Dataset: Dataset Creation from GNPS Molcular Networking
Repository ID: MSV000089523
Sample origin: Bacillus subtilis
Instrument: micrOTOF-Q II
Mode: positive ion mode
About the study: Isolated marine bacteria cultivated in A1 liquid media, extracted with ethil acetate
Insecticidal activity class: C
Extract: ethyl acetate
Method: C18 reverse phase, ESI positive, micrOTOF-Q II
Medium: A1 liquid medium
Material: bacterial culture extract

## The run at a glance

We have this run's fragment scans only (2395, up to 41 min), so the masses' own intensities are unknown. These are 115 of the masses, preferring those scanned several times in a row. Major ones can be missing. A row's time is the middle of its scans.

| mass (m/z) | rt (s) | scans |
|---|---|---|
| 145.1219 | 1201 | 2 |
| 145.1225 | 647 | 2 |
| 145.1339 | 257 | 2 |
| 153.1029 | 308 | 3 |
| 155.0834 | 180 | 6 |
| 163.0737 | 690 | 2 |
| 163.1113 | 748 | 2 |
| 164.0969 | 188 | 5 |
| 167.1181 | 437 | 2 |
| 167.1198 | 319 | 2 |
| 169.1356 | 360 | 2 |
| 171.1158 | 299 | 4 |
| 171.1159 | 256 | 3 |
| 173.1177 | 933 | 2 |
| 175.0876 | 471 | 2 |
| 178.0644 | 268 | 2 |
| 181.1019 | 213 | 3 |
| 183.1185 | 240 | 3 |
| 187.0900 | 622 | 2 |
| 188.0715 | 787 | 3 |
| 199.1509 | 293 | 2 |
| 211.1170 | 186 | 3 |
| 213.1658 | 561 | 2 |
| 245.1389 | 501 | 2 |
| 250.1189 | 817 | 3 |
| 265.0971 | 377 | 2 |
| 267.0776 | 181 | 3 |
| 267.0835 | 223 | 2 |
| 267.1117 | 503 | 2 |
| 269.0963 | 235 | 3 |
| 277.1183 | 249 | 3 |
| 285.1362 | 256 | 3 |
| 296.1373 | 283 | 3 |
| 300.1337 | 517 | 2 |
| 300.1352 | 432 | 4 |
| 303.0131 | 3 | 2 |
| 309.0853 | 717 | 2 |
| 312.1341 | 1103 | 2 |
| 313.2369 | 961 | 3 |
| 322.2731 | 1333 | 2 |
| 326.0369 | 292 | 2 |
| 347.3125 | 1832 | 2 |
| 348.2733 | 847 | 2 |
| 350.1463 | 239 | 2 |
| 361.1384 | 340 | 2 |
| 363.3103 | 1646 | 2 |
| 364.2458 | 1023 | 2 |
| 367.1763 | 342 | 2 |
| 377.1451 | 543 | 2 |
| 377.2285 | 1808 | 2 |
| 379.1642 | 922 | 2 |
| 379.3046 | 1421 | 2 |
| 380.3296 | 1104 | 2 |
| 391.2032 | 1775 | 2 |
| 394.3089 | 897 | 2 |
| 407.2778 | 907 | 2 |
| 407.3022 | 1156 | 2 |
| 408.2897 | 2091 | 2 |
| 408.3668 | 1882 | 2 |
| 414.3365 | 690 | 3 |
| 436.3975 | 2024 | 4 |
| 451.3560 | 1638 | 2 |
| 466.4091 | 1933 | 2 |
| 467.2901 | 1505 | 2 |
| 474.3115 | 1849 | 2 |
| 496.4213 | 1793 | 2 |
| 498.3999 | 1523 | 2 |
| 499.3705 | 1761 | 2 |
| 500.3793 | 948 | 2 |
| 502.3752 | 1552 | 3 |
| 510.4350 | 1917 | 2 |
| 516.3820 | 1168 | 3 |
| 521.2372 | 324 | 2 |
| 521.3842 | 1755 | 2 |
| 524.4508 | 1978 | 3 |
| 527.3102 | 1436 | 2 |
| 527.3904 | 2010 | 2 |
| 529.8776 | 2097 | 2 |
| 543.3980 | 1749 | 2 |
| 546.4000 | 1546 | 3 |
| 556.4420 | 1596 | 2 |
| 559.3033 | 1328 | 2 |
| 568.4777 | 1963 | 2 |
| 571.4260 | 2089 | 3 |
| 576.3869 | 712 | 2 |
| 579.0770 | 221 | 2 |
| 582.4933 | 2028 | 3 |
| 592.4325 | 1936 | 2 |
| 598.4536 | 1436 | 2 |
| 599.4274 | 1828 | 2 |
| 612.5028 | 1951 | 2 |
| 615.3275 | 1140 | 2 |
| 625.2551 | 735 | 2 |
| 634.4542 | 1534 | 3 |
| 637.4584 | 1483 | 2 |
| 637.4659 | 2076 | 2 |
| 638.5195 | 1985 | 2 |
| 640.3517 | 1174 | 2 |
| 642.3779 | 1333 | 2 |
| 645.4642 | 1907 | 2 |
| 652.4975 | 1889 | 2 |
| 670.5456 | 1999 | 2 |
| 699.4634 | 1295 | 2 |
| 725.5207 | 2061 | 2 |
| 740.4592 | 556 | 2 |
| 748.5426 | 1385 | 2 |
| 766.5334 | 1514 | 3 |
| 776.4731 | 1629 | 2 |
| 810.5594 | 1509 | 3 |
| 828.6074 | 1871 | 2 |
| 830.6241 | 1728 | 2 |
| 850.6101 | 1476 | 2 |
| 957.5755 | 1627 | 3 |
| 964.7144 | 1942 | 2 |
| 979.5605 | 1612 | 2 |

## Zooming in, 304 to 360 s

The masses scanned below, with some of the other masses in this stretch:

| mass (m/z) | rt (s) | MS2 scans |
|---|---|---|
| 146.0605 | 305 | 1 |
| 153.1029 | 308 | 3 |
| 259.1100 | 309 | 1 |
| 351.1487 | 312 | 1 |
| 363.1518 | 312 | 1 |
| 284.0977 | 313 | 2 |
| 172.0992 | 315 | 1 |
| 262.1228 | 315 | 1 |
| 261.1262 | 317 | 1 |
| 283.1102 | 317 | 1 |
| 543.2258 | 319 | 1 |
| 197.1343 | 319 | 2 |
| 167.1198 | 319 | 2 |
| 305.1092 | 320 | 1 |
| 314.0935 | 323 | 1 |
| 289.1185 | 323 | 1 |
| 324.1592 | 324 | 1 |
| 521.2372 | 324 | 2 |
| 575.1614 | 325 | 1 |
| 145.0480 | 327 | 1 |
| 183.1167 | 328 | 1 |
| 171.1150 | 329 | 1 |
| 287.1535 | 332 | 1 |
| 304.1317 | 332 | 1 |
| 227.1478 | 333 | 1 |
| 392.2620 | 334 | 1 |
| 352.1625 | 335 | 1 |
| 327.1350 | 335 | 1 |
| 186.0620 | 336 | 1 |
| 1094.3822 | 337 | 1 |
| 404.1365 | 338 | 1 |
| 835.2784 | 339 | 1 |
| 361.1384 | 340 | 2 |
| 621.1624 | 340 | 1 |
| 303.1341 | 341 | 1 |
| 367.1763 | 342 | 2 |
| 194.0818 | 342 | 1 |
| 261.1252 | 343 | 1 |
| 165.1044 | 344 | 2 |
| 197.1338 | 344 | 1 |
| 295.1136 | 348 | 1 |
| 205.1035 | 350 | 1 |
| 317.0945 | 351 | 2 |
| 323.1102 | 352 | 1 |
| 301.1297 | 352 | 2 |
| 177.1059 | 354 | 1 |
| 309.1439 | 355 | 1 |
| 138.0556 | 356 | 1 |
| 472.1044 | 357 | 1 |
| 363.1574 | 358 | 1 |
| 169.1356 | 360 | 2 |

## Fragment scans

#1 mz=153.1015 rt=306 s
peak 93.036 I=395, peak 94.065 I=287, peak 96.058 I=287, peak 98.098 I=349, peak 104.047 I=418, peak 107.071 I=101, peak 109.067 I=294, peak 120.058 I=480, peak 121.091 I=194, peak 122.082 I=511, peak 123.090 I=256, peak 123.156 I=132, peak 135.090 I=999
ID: Tentative composition C8H13N2O+.
Peak assignments: 94.065: C6H8N+ (C2H5NO lost); 123.090: C7H11N2+ (CH2O lost); 135.090: C8H11N2+ (H2O lost)

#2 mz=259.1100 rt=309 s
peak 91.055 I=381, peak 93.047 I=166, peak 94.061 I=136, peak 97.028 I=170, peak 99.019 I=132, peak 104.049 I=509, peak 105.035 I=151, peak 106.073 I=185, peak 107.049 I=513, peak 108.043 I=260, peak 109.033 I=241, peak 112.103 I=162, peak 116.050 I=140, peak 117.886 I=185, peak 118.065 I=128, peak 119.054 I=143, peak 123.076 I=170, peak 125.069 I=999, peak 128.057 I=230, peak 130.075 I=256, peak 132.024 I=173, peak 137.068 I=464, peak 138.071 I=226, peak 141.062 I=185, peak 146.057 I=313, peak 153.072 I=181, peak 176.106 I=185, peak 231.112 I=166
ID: Mass differences fit CO to 231.112. Low-mass fragments fit 118.065 C8H8N+.

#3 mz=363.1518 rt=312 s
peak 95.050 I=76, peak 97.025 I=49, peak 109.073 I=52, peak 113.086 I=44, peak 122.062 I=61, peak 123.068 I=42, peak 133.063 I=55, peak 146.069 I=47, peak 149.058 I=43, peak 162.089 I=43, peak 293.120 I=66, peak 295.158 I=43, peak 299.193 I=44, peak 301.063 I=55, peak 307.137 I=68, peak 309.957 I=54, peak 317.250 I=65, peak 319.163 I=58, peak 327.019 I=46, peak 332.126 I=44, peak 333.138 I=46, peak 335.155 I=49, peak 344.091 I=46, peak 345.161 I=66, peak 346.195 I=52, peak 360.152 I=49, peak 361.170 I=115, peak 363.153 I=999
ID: Mass differences fit CO to 335.155, CH2O to 333.138. Low-mass fragments fit 95.050 C6H7O+.

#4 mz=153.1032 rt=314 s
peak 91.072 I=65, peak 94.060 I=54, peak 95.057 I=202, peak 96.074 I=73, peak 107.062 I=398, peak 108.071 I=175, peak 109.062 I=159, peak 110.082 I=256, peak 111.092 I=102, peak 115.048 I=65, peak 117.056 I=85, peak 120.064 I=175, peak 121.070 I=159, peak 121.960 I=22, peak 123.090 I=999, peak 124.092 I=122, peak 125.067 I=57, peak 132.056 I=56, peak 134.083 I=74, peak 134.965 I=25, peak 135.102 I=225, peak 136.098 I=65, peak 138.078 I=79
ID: Mass differences fit C2H2O to 111.092. Low-mass fragments fit 111.092 C6H11N2+.

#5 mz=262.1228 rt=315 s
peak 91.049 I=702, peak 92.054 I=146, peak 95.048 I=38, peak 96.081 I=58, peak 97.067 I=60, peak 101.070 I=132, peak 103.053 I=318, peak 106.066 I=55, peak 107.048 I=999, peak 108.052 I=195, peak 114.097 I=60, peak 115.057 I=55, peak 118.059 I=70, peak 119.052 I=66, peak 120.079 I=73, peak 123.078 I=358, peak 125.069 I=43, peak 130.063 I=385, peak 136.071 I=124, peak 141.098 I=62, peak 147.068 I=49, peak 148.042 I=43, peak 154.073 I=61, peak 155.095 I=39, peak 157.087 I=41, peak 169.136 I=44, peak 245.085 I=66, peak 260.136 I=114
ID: Tentative composition C16H17NNaO+.
Peak assignments: 96.081: C6H10N+; 106.066: C7H8N+; 123.078: C6H12NaO+; 136.071: C6H11NNaO+

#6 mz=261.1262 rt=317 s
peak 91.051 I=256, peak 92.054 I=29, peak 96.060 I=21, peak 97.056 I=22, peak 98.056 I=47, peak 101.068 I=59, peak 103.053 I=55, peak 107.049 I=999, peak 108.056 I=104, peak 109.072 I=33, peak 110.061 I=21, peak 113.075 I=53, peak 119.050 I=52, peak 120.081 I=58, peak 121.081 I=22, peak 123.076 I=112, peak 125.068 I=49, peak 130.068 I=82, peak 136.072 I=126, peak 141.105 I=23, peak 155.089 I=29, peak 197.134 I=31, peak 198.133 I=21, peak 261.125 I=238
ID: cyclo(tyrosyl-prolyl), O=C1NC(Cc2ccc(O)cc2)C(=O)N2CCCC12 or a close isomer (C14H16N2O3, [M+H]+). Class: Carboxylic acids and derivatives.
Peak assignments: 91.051: C2H7N2O2+; 103.053: C8H7+; 107.049: C7H7O+; 119.050: C8H7O+; 120.081: C8H10N+; 123.076: C3H11N2O3+; 261.125: C14H17N2O3+ (precursor)

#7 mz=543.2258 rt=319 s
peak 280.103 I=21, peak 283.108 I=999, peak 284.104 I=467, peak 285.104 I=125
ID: Appears at about the same time as scan 6, and together they fit one molecule, C14H16N2O3, as [M+H]+ there and [2M+Na]+ here. The ion is then C28H32N4NaO6+.

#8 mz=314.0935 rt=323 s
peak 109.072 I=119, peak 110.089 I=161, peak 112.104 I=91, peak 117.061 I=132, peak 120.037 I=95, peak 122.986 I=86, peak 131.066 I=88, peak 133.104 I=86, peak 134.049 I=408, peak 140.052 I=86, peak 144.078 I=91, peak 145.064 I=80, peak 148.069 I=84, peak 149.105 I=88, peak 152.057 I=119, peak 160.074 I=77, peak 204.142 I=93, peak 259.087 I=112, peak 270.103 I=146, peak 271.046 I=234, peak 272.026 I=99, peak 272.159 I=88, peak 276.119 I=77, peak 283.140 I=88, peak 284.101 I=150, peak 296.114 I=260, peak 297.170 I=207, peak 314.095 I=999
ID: Mass differences fit CO2 to 270.103.

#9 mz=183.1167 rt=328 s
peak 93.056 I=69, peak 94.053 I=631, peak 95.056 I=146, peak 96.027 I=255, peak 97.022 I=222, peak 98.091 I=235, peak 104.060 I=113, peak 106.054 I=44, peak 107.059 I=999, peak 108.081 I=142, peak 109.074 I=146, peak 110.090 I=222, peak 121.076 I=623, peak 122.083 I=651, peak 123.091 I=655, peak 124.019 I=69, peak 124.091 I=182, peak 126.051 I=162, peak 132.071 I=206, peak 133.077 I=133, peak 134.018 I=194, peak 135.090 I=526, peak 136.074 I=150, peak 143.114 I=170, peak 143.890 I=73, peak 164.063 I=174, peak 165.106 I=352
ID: Mass differences fit H2O to 165.106.

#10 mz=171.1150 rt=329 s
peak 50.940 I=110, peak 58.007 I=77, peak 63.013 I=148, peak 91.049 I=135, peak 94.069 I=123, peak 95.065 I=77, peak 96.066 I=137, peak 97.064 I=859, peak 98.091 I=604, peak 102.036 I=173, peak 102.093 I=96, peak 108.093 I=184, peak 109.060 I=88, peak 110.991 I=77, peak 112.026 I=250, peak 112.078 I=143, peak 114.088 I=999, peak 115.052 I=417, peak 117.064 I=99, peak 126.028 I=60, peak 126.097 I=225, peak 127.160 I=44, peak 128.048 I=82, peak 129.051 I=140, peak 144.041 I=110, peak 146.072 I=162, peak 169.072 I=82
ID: Mass differences fit C4H8 to 115.052. Low-mass fragments fit 102.093 C5H12NO+.

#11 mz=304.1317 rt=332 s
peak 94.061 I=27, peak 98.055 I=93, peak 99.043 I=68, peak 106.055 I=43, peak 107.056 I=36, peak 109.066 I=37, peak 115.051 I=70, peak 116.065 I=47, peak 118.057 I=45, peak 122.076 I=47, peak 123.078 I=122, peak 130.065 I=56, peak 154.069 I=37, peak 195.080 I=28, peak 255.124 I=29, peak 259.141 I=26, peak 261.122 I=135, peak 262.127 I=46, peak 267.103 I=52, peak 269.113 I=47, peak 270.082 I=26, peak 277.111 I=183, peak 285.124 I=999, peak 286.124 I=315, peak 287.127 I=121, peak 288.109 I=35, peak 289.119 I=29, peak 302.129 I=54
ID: Mass differences fit HNCO to 261.122. Low-mass fragments fit 130.065 C9H8N+.

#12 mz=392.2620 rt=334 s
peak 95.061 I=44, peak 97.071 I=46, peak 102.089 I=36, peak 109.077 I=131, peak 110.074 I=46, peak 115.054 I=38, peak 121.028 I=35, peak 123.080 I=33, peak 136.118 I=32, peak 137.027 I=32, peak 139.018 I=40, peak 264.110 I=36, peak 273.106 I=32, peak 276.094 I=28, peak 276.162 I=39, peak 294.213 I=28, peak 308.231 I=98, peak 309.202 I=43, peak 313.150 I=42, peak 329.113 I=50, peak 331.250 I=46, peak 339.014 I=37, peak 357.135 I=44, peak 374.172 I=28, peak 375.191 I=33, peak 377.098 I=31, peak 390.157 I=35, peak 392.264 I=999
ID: Low-mass fragments fit 109.077 C6H9N2+, 95.061 C5H7N2+.

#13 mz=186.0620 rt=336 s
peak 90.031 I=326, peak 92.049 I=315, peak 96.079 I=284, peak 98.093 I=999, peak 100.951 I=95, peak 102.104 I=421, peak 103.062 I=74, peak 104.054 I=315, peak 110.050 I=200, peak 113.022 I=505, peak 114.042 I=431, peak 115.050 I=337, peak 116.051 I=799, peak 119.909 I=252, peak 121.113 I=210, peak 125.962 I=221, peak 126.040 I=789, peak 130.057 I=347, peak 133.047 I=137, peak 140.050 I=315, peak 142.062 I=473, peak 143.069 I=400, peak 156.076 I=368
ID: Mass differences fit C2H4O2 to 126.040. Low-mass fragments fit 92.049 C6H6N+.

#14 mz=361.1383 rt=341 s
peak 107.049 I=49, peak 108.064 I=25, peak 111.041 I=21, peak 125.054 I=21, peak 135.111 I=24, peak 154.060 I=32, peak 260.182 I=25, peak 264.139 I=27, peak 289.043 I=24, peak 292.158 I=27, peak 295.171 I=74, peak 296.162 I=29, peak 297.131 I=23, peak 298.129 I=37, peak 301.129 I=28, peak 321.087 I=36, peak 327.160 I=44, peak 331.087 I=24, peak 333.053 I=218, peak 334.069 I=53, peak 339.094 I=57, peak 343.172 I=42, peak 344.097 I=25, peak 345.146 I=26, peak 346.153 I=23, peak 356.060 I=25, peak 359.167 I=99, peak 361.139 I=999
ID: Low-mass fragments fit 135.111 C5H15N2O2+, 108.064 C3H10NO3+.

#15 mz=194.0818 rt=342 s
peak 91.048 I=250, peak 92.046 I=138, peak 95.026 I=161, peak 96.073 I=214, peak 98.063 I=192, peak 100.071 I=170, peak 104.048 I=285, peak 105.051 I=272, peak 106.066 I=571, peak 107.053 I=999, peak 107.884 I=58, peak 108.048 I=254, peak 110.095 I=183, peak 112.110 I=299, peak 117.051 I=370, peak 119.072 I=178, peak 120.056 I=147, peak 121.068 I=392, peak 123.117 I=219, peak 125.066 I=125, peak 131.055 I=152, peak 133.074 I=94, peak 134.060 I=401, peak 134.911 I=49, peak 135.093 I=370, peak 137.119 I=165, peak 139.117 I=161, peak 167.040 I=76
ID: Tentative composition C10H12NO3+. Some main peaks are unassigned, so the spectrum may be mixed.

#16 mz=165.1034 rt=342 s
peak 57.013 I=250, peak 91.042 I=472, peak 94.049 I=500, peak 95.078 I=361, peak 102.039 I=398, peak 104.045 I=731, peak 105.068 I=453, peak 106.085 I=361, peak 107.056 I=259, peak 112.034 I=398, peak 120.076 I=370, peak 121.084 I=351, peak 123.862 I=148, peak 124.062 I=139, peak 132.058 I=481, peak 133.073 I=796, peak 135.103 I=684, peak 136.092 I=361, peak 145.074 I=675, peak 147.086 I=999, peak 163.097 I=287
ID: Not annotated.

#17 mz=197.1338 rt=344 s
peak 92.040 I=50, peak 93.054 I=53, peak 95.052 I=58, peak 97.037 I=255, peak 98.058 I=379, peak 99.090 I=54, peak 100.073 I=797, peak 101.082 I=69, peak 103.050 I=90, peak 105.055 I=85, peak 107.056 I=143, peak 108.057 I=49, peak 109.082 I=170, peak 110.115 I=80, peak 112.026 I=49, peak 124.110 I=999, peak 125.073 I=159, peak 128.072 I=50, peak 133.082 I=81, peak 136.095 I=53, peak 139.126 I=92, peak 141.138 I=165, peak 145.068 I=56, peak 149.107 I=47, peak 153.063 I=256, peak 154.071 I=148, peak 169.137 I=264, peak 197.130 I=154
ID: Mass differences fit CO to 169.137. Low-mass fragments fit 136.095 C5H14NO3+, 99.090 C5H11N2+.

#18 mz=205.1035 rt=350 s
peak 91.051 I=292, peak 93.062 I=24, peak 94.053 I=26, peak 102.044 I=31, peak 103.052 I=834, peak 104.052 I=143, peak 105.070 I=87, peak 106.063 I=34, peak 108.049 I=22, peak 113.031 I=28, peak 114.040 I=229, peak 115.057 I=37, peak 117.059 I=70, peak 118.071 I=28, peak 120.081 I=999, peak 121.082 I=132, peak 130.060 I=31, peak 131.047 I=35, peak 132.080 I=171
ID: Mass differences fit C3H9NO2 to 114.040. Low-mass fragments fit 105.070 C8H9+.

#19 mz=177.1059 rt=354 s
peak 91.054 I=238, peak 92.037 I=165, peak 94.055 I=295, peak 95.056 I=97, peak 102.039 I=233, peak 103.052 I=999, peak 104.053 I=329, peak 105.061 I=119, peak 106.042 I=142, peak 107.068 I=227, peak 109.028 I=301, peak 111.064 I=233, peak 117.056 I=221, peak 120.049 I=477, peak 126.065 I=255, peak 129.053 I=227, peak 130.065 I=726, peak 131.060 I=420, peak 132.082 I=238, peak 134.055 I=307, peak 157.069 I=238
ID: Unknown.

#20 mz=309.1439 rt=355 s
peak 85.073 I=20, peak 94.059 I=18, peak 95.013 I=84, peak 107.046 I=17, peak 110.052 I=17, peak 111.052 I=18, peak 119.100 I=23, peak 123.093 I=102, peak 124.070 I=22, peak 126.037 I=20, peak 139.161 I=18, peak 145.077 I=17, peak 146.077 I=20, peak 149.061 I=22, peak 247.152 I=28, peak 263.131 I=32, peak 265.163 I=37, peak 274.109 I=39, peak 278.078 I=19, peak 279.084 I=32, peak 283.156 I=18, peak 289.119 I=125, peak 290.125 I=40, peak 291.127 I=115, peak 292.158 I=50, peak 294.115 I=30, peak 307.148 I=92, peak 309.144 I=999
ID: Low-mass fragments fit 123.093 C7H11N2+, 95.013 C5H3O2+.

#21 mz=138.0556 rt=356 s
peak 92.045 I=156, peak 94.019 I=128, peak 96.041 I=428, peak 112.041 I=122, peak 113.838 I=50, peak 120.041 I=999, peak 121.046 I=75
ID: Composition C7H8NO2+; not identified further. A better scan would help confirm this. Some main peaks are unassigned, so the spectrum may be mixed.

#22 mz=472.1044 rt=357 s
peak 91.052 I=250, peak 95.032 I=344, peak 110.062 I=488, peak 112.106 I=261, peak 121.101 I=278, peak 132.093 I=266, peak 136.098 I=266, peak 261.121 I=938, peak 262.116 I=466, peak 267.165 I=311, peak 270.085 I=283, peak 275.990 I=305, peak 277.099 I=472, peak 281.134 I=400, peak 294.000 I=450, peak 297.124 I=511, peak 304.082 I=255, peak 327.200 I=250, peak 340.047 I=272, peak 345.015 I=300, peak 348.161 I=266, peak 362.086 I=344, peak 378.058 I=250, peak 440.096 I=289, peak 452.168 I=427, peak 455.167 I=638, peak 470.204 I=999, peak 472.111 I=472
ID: Low-mass fragments fit 121.101 C9H13+.

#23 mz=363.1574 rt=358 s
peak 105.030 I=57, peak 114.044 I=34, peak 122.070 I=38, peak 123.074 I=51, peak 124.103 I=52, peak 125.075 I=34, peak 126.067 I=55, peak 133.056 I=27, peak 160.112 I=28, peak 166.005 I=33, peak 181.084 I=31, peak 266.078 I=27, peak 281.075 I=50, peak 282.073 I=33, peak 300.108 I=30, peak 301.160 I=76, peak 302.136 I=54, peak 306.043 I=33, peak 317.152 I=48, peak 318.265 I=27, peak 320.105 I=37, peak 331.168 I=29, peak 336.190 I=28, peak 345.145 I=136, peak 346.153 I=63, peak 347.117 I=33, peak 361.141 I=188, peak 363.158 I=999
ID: Mass differences fit H2O to 345.145, CH2O2 to 317.152.

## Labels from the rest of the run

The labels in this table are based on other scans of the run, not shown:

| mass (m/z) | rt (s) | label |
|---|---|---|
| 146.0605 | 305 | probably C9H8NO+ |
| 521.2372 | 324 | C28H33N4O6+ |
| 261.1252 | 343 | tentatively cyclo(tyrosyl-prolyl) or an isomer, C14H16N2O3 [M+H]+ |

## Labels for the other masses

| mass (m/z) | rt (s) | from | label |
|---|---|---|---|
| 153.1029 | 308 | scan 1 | tentatively C8H13N2O+ |
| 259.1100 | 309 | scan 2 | not assigned |
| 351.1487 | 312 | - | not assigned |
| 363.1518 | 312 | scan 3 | not assigned |
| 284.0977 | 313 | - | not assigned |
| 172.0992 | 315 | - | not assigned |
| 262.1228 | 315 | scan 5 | tentatively C16H17NNaO+ |
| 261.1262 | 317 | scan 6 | cyclo(tyrosyl-prolyl) or an isomer, C14H16N2O3 [M+H]+ |
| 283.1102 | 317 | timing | probably [M+Na]+ of the molecule that gives 261.1262 (cyclo(tyrosyl-prolyl) or an isomer) |
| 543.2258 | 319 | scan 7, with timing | probably [2M+Na]+ of the molecule that gives 261.1262 (cyclo(tyrosyl-prolyl) or an isomer) |
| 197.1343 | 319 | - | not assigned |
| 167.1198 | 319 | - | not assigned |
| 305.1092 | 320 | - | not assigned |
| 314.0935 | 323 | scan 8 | not assigned |
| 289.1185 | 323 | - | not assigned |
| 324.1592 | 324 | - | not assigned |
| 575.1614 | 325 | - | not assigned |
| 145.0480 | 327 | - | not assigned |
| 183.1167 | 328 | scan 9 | not assigned |
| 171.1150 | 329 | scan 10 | not assigned |
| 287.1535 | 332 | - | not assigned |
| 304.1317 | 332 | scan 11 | not assigned |
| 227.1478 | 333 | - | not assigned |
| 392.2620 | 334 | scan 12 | not assigned |
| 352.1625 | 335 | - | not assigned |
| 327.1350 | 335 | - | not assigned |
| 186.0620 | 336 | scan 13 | not assigned |
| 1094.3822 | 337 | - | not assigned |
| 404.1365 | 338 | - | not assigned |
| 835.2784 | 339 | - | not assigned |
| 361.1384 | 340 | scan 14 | not assigned |
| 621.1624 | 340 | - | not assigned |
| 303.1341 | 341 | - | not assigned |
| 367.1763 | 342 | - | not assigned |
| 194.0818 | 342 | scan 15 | tentatively C10H12NO3+ (the spectrum may be mixed) |
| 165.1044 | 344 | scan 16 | not assigned |
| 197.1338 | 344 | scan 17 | not assigned |
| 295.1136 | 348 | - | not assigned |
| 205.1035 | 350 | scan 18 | not assigned |
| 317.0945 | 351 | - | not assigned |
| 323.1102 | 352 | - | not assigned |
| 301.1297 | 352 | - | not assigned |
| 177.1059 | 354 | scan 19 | not assigned |
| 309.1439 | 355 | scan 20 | not assigned |
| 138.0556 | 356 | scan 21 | probably C7H8NO2+ (the spectrum may be mixed) |
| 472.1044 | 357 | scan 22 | not assigned |
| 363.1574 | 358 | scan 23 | not assigned |
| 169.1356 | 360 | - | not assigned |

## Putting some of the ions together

- At 317 s, 3 masses probably come from one molecule, cyclo(tyrosyl-prolyl) or an isomer (C14H16N2O3): 261.1262 [M+H]+, 283.1102 [M+Na]+ and 543.2258 [2M+Na]+.